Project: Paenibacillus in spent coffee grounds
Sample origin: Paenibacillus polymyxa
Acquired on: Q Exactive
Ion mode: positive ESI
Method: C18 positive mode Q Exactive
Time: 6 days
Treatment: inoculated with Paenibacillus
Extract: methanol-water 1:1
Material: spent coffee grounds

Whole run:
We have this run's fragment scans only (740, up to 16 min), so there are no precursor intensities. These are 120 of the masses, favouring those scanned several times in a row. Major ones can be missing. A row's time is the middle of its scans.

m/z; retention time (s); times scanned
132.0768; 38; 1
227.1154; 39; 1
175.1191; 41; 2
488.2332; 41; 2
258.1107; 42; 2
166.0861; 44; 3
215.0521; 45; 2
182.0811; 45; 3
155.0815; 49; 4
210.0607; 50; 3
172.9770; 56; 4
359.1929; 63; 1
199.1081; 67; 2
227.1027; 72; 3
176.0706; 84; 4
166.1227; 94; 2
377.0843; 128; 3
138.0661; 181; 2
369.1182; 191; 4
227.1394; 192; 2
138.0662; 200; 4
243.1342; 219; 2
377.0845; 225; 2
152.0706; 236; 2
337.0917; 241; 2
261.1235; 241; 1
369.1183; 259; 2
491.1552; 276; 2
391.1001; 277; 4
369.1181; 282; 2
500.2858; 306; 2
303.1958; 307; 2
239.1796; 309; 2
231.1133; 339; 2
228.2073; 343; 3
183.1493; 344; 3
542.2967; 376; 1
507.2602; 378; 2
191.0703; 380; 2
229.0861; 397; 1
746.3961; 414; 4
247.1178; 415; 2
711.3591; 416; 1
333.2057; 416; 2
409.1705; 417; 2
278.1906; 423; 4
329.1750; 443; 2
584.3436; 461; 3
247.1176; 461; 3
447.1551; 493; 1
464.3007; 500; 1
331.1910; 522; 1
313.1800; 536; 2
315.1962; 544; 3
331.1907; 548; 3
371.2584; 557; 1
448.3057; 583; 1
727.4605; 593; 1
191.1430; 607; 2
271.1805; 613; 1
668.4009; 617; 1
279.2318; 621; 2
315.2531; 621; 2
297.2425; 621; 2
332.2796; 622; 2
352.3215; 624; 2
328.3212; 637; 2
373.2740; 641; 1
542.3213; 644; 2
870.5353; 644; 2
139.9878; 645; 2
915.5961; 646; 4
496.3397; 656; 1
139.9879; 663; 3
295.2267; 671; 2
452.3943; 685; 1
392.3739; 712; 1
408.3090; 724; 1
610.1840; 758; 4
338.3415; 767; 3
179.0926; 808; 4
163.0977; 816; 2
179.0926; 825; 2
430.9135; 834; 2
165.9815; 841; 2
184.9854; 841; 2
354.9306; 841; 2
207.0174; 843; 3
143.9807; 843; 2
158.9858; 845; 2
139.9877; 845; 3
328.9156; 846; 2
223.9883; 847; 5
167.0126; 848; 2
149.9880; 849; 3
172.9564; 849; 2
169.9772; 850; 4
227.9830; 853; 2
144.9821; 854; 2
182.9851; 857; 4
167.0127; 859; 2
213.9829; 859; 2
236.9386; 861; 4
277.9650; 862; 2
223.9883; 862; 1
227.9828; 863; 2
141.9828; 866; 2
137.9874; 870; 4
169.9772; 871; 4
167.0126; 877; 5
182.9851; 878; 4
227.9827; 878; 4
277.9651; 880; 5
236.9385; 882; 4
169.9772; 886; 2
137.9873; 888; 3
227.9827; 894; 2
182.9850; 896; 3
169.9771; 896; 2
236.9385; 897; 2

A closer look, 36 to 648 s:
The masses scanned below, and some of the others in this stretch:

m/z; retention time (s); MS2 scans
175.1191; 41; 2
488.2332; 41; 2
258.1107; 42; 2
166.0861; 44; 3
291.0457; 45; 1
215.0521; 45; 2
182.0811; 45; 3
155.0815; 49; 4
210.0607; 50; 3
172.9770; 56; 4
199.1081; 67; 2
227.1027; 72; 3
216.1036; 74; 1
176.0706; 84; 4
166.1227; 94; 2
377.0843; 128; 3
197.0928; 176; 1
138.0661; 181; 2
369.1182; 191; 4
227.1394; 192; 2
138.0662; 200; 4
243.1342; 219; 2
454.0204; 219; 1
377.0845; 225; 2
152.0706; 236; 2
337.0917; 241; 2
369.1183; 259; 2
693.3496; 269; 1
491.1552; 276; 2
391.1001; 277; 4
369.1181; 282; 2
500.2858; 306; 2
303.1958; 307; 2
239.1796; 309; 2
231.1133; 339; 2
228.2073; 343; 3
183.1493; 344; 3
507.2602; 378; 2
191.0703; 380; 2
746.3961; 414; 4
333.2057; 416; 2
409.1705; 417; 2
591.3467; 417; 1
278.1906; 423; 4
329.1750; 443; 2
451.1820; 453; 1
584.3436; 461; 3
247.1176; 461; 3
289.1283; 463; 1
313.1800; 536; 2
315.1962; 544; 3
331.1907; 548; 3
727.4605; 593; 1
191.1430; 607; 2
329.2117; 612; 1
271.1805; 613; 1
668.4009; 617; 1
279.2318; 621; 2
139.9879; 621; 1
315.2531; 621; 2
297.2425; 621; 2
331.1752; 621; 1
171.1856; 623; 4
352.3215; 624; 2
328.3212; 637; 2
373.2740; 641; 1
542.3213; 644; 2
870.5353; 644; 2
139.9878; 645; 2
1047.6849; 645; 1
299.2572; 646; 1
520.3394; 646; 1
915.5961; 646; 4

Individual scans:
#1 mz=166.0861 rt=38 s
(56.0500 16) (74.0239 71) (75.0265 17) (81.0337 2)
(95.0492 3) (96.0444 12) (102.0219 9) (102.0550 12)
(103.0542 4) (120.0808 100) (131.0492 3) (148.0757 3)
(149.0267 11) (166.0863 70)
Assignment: Likely Phenylalanine, NC(Cc1ccccc1)C(=O)O (C9H11NO2, [M+H]+). Likely class: Carboxylic acids and derivatives.
Fragment ions:
- 56.0500 C3H6N+
- 74.0239 C2H4NO2+ (C7H8 lost)
- 96.0444 C5H6NO+ (C4H6O lost)
- 102.0550 C4H8NO2+ (C5H4 lost)
- 120.0808 C8H10N+ phenylalanine immonium
- 166.0863 C9H12NO2+ (precursor)
Candidates for C9H11NO2 [M+H]+, with the chance of each:
- Phenylalanine, NC(Cc1ccccc1)C(=O)O (0.83)
- not listed (0.17)

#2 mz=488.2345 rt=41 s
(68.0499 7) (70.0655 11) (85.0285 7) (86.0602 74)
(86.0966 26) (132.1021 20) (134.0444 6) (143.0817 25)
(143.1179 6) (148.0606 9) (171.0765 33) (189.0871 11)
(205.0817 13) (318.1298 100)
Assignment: C20H34N5O9+; most likely C20H33N5O9 as [M+H]+. No structure assigned. A better scan would help confirm this.
Fragment ions:
- 68.0499 C4H6N+
- 70.0655 C4H8N+
- 85.0285 C4H5O2+
- 86.0602 C4H8NO+
- 86.0966 C5H12N+
- 132.1021 C6H14NO2+
- 134.0444 C4H8NO4+
- 143.0817 C6H11N2O2+
- 143.1179 C7H15N2O+
- 148.0606 C5H10NO4+
- 171.0765 C7H11N2O3+
- 189.0871 C7H13N2O4+
- 205.0817 C7H13N2O5+
- 318.1298 C12H20N3O7+
Candidates for C20H33N5O9 [M+H]+, with the chance of each:
- CC(C)CC(NC(=O)CN)C(=O)N1CC(O)CC1C(=O)NCC(=O)NC(CCC(=O)O)C(=O)O (0.33)
- CCC(C)C(NC(=O)CN)C(=O)N1CC(O)CC1C(=O)NCC(=O)NC(CCC(=O)O)C(=O)O (in silico) (0.04)
- not listed (0.63)

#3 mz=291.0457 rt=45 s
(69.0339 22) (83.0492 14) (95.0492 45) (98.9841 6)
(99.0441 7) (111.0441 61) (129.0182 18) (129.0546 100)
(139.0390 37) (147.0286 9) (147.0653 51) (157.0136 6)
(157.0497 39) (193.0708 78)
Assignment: Fragments with one fitting formula: 157.0136 C6H5O5+, 147.0653 C6H11O4+, 139.0390 C7H7O3+, 129.0546 C6H9O3+, 129.0182 C5H5O4+, 111.0441 C6H7O2+, 99.0441 C5H7O2+, 95.0492 C6H7O+, 83.0492 C5H7O+, 69.0339 C4H5O+.

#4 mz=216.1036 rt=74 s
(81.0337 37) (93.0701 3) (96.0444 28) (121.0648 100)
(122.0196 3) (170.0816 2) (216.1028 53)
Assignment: C13H14NO2+; most likely C13H13NO2 as [M+H]+. No structure assigned.
Fragment ions:
- 81.0337 C5H5O+
- 96.0444 C5H6NO+
- 121.0648 C8H9O+ (C5H5NO lost)
- 216.1028 C13H14NO2+ (precursor)

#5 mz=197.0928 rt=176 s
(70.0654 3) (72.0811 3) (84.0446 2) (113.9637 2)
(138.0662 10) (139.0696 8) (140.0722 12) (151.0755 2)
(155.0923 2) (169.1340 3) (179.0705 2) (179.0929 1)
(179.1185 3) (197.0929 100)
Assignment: Fragments with one fitting formula: 151.0755 C9H11O2+, 84.0446 C4H6NO+, 72.0811 C4H10N+, 70.0654 C4H8N+.

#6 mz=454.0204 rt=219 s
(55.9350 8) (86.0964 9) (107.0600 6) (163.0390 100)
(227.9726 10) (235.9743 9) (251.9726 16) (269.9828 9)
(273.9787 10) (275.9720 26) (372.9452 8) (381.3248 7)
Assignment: Fragments with one fitting formula: 107.0600 C6H7N2+, 86.0964 C5H12N+.

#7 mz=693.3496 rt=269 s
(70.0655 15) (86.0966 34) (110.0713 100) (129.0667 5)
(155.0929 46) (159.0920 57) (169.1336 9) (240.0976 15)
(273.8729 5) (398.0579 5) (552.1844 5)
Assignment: Best ion formula, uncertain: C33H45N10O7+.
Fragment ions:
- 70.0655 C4H8N+
- 86.0966 C5H12N+
- 110.0713 C5H8N3+
- 129.0667 C5H9N2O2+
- 155.0929 C6H11N4O+
- 159.0920 C10H11N2+
- 169.1336 C9H17N2O+
- 240.0976 C10H14N3O4+
- 398.0579 C14H8N9O6+

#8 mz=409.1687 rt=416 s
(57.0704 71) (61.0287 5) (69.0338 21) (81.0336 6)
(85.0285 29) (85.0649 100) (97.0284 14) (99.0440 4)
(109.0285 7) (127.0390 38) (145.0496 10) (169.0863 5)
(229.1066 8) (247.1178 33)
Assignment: Formula candidates: C21H29O6S+ 0.22. Fragments with one fitting formula: 169.0863 C9H13O3+, 145.0496 C6H9O4+, 127.0390 C6H7O3+, 109.0285 C6H5O2+, 97.0284 C5H5O2+, 85.0649 C5H9O+, 85.0285 C4H5O2+, 81.0336 C5H5O+, 69.0338 C4H5O+, 61.0287 C2H5O2+, 57.0704 C4H9+.

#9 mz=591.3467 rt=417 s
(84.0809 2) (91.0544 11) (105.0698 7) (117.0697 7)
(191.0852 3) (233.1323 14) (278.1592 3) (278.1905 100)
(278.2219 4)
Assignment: Formula candidates: C32H51N2O6S+ 0.34. Fragments with one fitting formula: 117.0697 C9H9+, 105.0698 C8H9+, 91.0544 C7H7+.

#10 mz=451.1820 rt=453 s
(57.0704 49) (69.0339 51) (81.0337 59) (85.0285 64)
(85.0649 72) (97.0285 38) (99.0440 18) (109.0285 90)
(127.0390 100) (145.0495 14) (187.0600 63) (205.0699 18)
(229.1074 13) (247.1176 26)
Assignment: Formula candidates: C20H27N4O8+ 0.50; C19H31O12+ 0.50. The first would be C20H26N4O8 as [M+H]+. Assuming C20H27N4O8+: assigned product ions: 247.1176 C11H19O6+, 229.1074 C11H17O5+, 205.0699 C8H13O6+, 187.0600 C8H11O5+, 145.0495 C6H9O4+, 127.0390 C6H7O3+, 109.0285 C6H5O2+, 99.0440 C5H7O2+, 97.0285 C5H5O2+, 85.0649 C5H9O+, 85.0285 C4H5O2+, 81.0337 C5H5O+, 69.0339 C4H5O+, 57.0704 C4H9+.

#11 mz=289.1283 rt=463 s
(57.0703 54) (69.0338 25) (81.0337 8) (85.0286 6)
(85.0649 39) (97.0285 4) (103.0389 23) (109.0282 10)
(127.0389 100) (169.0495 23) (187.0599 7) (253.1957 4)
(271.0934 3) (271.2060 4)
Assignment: Best ion formula, uncertain: C13H21O7+.
Fragment ions:
- 57.0703 C4H9+
- 69.0338 C4H5O+
- 81.0337 C5H5O+
- 85.0286 C4H5O2+
- 85.0649 C5H9O+
- 103.0389 C4H7O3+
- 109.0282 C6H5O2+
- 127.0389 C6H7O3+
- 169.0495 C8H9O4+
- 187.0599 C8H11O5+
Candidates for C13H22O8 [M+H-H2O]+, with the chance of each:
- CC(=O)OCC1OC(OC(=O)CC(C)C)C(O)C(O)C1O (in silico) (0.12)
- not listed (0.88)

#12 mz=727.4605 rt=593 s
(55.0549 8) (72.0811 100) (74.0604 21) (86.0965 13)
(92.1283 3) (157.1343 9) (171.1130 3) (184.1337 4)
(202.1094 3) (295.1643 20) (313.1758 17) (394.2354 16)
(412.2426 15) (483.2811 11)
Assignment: Fragments with one fitting formula: 86.0965 C5H12N+, 74.0604 C3H8NO+, 72.0811 C4H10N+.

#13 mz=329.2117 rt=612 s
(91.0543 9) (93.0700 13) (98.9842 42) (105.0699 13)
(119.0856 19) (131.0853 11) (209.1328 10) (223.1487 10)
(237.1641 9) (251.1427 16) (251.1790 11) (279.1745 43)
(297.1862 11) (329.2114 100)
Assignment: Composition C21H29O3+; not identified further.
Fragment ions:
- 91.0543 C7H7+
- 93.0700 C7H9+
- 105.0699 C8H9+
- 119.0856 C9H11+
- 131.0853 C10H11+
- 209.1328 C16H17+
- 223.1487 C17H19+
- 237.1641 C18H21+ (C3H8O3 lost)
- 251.1427 C18H19O+
- 251.1790 C19H23+ (C2H6O3 lost)
- 279.1745 C20H23O+
- 329.2114 C21H29O3+ (precursor)

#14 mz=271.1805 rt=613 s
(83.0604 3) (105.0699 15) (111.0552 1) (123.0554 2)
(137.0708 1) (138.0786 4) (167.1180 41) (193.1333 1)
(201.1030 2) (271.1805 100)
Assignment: C17H23N2O+; most likely C17H22N2O as [M+H]+. No structure assigned.
Fragment ions:
- 83.0604 C4H7N2+
- 105.0699 C8H9+
- 123.0554 C6H7N2O+
- 167.1180 C9H15N2O+
- 201.1030 C12H13N2O+ (C5H10 lost)
- 271.1805 C17H23N2O+ (precursor)

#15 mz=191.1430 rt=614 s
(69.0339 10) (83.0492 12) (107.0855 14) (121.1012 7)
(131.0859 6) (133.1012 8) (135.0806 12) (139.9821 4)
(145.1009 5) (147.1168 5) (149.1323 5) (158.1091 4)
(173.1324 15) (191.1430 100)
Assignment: C13H19O+; most likely C13H18O as [M+H]+. No structure assigned. Likely class: Organooxygen compounds.
Fragment ions:
- 69.0339 C4H5O+
- 83.0492 C5H7O+
- 107.0855 C8H11+ (C5H8O lost)
- 121.1012 C9H13+ (C4H6O lost)
- 131.0859 C10H11+ (C3H8O lost)
- 133.1012 C10H13+ (C3H6O lost)
- 135.0806 C9H11O+ (C4H8 lost)
- 145.1009 C11H13+ (C2H6O lost)
- 147.1168 C11H15+ (C2H4O lost)
- 149.1323 C11H17+ (C2H2O lost)
- 158.1091 C12H14+•
- 173.1324 C13H17+ (H2O lost)
- 191.1430 C13H19O+ (precursor)
Candidates for C13H18O [M+H]+, with the chance of each:
- 4-[(E)-but-2-enylidene]-3,5,5-trimethylcyclohex-2-en-1-one, CC=CC=C1C(C)=CC(=O)CC1(C)C (0.28)
- Damascenone, CC=CC(=O)C1=C(C)C=CCC1(C)C (0.26)
- 1,5,9-trimethylbicyclo[4.3.1]deca-4,8-dien-3-one, CC1=CC(=O)CC2(C)CC1CC=C2C (0.04)
- 4,8,8a-trimethyl-1,4a,5,6-tetrahydronaphthalen-2-one, CC1=CC(=O)CC2(C)C(C)=CCCC12 (0.04)
- 5,5,7-trimethyl-3,4,4a,6-tetrahydronaphthalen-2-one, CC1=CC2=CC(=O)CCC2C(C)(C)C1 (0.03)
- not listed (0.35)

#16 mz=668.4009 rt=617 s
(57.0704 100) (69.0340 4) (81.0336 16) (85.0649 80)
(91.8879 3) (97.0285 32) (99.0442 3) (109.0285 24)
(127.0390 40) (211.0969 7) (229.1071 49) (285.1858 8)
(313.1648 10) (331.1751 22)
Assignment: C35H58NO11+; most likely C35H54O11 as [M+NH4]+. No structure assigned. Likely class: Prenol lipids.
Fragment ions:
- 57.0704 C4H9+
- 81.0336 C5H5O+
- 85.0649 C5H9O+
- 97.0285 C5H5O2+
- 109.0285 C6H5O2+
- 127.0390 C6H7O3+
- 211.0969 C11H15O4+
- 229.1071 C11H17O5+
- 285.1858 C19H25O2+
- 313.1648 C16H25O6+
- 331.1751 C16H27O7+
Candidates for C35H54O11 [M+NH4]+, with the chance of each:
- C=C1C2CCC3C4(C)CC(OC5OC(CO)C(O)C(OC(=O)CC(C)C)C5OC(=O)CC(C)C)CC(C(=O)O)C4CCC3(C2)C1O (in silico) (0.16)
- not listed (0.84)

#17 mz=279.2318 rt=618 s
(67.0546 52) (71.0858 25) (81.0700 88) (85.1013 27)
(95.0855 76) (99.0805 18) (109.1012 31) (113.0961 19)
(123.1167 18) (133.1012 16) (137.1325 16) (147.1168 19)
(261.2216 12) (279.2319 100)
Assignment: Composition C18H31O2+; not identified further. Likely class: Fatty Acyls.
Fragment ions:
- 67.0546 C5H7+
- 71.0858 C5H11+
- 81.0700 C6H9+
- 85.1013 C6H13+
- 95.0855 C7H11+
- 99.0805 C6H11O+
- 109.1012 C8H13+
- 113.0961 C7H13O+
- 123.1167 C9H15+
- 133.1012 C10H13+
- 137.1325 C10H17+
- 147.1168 C11H15+
- 261.2216 C18H29O+ (H2O lost)
- 279.2319 C18H31O2+ (precursor)

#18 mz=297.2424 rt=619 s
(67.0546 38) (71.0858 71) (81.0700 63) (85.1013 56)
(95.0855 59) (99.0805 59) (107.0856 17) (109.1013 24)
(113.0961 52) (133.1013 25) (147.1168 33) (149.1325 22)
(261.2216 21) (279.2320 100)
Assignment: Composition C18H33O3+; not identified further.
Fragment ions:
- 67.0546 C5H7+
- 71.0858 C5H11+
- 81.0700 C6H9+
- 85.1013 C6H13+
- 95.0855 C7H11+
- 99.0805 C6H11O+
- 107.0856 C8H11+
- 109.1013 C8H13+
- 113.0961 C7H13O+
- 133.1013 C10H13+
- 147.1168 C11H15+
- 149.1325 C11H17+
- 261.2216 C18H29O+ (2 H2O lost)
- 279.2320 C18H31O2+ (H2O lost)

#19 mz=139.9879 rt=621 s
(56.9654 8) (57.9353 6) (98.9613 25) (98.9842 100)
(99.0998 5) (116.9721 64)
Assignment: Likely inorganic or metal-containing ion.

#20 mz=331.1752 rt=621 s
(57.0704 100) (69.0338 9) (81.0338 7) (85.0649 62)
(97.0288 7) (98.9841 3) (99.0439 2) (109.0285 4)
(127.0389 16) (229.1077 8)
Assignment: Best ion formula, uncertain: C16H27O7+.
Fragment ions:
- 57.0704 C4H9+
- 69.0338 C4H5O+
- 81.0338 C5H5O+
- 85.0649 C5H9O+
- 97.0288 C5H5O2+
- 109.0285 C6H5O2+
- 127.0389 C6H7O3+
- 229.1077 C11H17O5+

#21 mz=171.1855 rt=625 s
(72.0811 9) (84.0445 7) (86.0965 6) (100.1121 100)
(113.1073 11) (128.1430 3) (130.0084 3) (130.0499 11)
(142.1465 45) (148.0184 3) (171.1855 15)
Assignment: C10H23N2+; most likely C10H22N2 as [M+H]+. No structure assigned.
Fragment ions:
- 72.0811 C4H10N+ (C6H13N lost)
- 86.0965 C5H12N+ (C5H11N lost)
- 100.1121 C6H14N+ (C4H9N lost)
- 113.1073 C6H13N2+ (C4H10 lost)
- 171.1855 C10H23N2+ (precursor)
Candidates for C10H22N2 [M+H]+, with the chance of each:
- N,N,N',N'-tetraethylethene-1,2-diamine, CCN(C=CN(CC)CC)CC (0.17)
- not listed (0.83)

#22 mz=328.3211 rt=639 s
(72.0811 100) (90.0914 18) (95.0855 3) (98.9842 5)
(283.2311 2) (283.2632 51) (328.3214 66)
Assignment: C20H42NO2+; most likely C20H41NO2 as [M+H]+. No structure assigned. Likely class: Fatty Acyls.
Fragment ions:
- 72.0811 C4H10N+
- 90.0914 C4H12NO+
- 283.2632 C18H35O2+ (C2H7N lost)
- 328.3214 C20H42NO2+ (precursor)
Candidates for C20H41NO2 [M+H]+, with the chance of each:
- 2-(dimethylamino)ethyl hexadecanoate, CCCCCCCCCCCCCCCC(=O)OCCN(C)C (0.16)
- 1-(dimethylamino)ethyl hexadecanoate, CCCCCCCCCCCCCCCC(=O)OC(C)N(C)C (0.09)
- not listed (0.75)

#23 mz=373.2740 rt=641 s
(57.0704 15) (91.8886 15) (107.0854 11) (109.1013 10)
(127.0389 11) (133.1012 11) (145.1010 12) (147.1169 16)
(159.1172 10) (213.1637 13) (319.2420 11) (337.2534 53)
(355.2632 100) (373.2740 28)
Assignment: Composition C24H37O3+; not identified further. Likely class: Steroids and steroid derivatives.
Fragment ions:
- 57.0704 C4H9+
- 107.0854 C8H11+
- 109.1013 C8H13+
- 127.0389 C6H7O3+
- 133.1012 C10H13+
- 145.1010 C11H13+
- 147.1169 C11H15+
- 159.1172 C12H15+
- 213.1637 C16H21+
- 319.2420 C24H31+ (3 H2O lost)
- 337.2534 C24H33O+ (2 H2O lost)
- 355.2632 C24H35O2+ (H2O lost)
- 373.2740 C24H37O3+ (precursor)

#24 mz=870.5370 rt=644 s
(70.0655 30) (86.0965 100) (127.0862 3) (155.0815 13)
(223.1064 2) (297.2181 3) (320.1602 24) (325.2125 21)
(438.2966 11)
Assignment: Best ion formula, uncertain: C45H72N7O10+.
Fragment ions:
- 70.0655 C4H8N+
- 86.0965 C5H12N+
- 155.0815 C7H11N2O2+
- 320.1602 C16H22N3O4+

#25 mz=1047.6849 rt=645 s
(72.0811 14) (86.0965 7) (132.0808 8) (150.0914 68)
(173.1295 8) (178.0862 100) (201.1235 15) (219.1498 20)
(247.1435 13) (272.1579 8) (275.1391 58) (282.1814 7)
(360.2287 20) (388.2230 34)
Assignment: Fragments with one fitting formula: 150.0914 C9H12NO+, 132.0808 C9H10N+, 86.0965 C5H12N+, 72.0811 C4H10N+.

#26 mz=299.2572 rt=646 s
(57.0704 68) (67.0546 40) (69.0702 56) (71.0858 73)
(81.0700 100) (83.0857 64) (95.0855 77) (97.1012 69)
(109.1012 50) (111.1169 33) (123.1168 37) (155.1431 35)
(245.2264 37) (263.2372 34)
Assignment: C18H35O3+; most likely C18H34O3 as [M+H]+. No structure assigned. Likely class: Fatty Acyls.
Fragment ions:
- 57.0704 C4H9+
- 67.0546 C5H7+
- 69.0702 C5H9+
- 71.0858 C5H11+
- 81.0700 C6H9+
- 83.0857 C6H11+
- 95.0855 C7H11+
- 97.1012 C7H13+
- 109.1012 C8H13+
- 111.1169 C8H15+
- 123.1168 C9H15+
- 155.1431 C10H19O+
- 245.2264 C18H29+ (3 H2O lost)
- 263.2372 C18H31O+ (2 H2O lost)
Candidates for C18H34O3 [M+H]+, with the chance of each:
- 9-Oxooctadecanoic acid, CCCCCCCCCC(=O)CCCCCCCC(=O)O (0.46)
- 10-Oxooctadecanoic acid, CCCCCCCCC(=O)CCCCCCCCC(=O)O (0.05)
- FA 18:1+1O, CCCCCCCCC1OC1CCCCCCCC(=O)O (0.04)
- not listed (0.45)

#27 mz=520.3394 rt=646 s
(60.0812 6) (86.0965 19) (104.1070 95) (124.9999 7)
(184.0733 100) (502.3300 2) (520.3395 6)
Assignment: LPC 18:2, C26H50NO7P, [M+H]+; lysophosphatidylcholine by its class-specific fragments.
Fragment ions:
- 60.0812 C3H10N+
- 86.0965 C5H12N+
- 104.1070 C5H14NO+
- 124.9999 C2H6O4P+
- 184.0733 C5H15NO4P+
- 520.3395 C26H51NO7P+ (precursor)

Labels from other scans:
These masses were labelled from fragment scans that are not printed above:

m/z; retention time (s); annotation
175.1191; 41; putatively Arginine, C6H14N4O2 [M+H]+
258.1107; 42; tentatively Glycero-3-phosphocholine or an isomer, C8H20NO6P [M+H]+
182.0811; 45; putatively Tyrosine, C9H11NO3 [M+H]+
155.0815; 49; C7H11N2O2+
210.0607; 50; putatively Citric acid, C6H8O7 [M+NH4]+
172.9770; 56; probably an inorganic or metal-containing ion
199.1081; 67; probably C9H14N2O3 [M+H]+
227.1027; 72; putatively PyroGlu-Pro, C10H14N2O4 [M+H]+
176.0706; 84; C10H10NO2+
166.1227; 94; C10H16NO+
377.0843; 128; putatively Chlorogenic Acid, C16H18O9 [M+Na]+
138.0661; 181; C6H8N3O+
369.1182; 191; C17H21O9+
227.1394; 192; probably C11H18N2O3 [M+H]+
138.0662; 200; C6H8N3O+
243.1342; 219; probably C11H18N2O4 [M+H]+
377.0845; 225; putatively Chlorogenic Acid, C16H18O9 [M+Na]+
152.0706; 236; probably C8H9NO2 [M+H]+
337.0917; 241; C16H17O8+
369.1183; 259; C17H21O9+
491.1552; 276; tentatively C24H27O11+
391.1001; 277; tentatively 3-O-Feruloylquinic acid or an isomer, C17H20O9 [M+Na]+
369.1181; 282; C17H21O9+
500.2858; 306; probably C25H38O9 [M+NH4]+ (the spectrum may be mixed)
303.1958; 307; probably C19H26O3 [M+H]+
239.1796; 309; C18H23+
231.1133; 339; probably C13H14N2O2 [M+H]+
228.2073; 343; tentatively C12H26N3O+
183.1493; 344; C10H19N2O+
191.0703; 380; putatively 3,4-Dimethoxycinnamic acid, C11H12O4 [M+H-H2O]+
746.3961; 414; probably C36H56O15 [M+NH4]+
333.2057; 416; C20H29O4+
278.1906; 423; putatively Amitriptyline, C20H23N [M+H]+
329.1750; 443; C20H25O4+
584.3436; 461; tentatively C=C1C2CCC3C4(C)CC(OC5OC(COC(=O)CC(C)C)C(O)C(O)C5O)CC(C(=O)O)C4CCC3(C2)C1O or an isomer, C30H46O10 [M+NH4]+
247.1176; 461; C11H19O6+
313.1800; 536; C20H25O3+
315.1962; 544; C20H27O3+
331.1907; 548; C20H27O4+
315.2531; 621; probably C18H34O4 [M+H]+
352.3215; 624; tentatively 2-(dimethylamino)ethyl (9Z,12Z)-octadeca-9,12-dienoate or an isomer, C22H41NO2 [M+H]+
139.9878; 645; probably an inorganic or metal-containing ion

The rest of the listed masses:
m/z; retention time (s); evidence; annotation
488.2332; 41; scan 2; probably C20H33N5O9 [M+H]+
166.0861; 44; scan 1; likely Phenylalanine, C9H11NO2 [M+H]+
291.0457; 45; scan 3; unlabelled
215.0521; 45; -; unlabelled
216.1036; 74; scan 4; probably C13H13NO2 [M+H]+
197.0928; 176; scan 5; unlabelled
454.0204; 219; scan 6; unlabelled
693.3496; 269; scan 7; tentatively C33H45N10O7+
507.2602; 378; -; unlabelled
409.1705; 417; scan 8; unlabelled
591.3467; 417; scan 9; unlabelled
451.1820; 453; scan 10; unlabelled
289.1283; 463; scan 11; tentatively C13H21O7+
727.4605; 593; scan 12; unlabelled
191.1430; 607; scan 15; probably C13H18O [M+H]+
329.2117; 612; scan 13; C21H29O3+
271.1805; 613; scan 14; probably C17H22N2O [M+H]+
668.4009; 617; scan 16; probably C35H54O11 [M+NH4]+
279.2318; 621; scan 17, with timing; probably [M+H-2H2O]+ of the molecule that gives 315.2531 (C18H34O4)
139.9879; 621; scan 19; probably an inorganic or metal-containing ion
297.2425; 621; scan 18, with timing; probably [M+H-H2O]+ of the molecule that gives 315.2531 (C18H34O4)
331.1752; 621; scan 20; tentatively C16H27O7+
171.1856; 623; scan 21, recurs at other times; probably C10H22N2 [M+H]+ (perhaps background, or a peak's tail)
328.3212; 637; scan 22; probably C20H41NO2 [M+H]+
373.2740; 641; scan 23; C24H37O3+
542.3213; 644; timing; probably [M+Na]+ of the molecule that gives 520.3394 (LPC 18:2)
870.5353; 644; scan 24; tentatively C45H72N7O10+
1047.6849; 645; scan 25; unlabelled
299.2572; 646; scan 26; probably C18H34O3 [M+H]+
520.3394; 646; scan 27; LPC 18:2, C26H50NO7P [M+H]+
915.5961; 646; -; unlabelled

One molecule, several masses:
- At 621 s, 3 masses probably come from one molecule, C18H34O4: 315.2531 [M+H]+, 297.2425 [M+H-H2O]+ and 279.2318 [M+H-2H2O]+.
- At 646 s, 2 masses probably come from one molecule, LPC 18:2 (C26H50NO7P): 520.3394 [M+H]+ and 542.3213 [M+Na]+.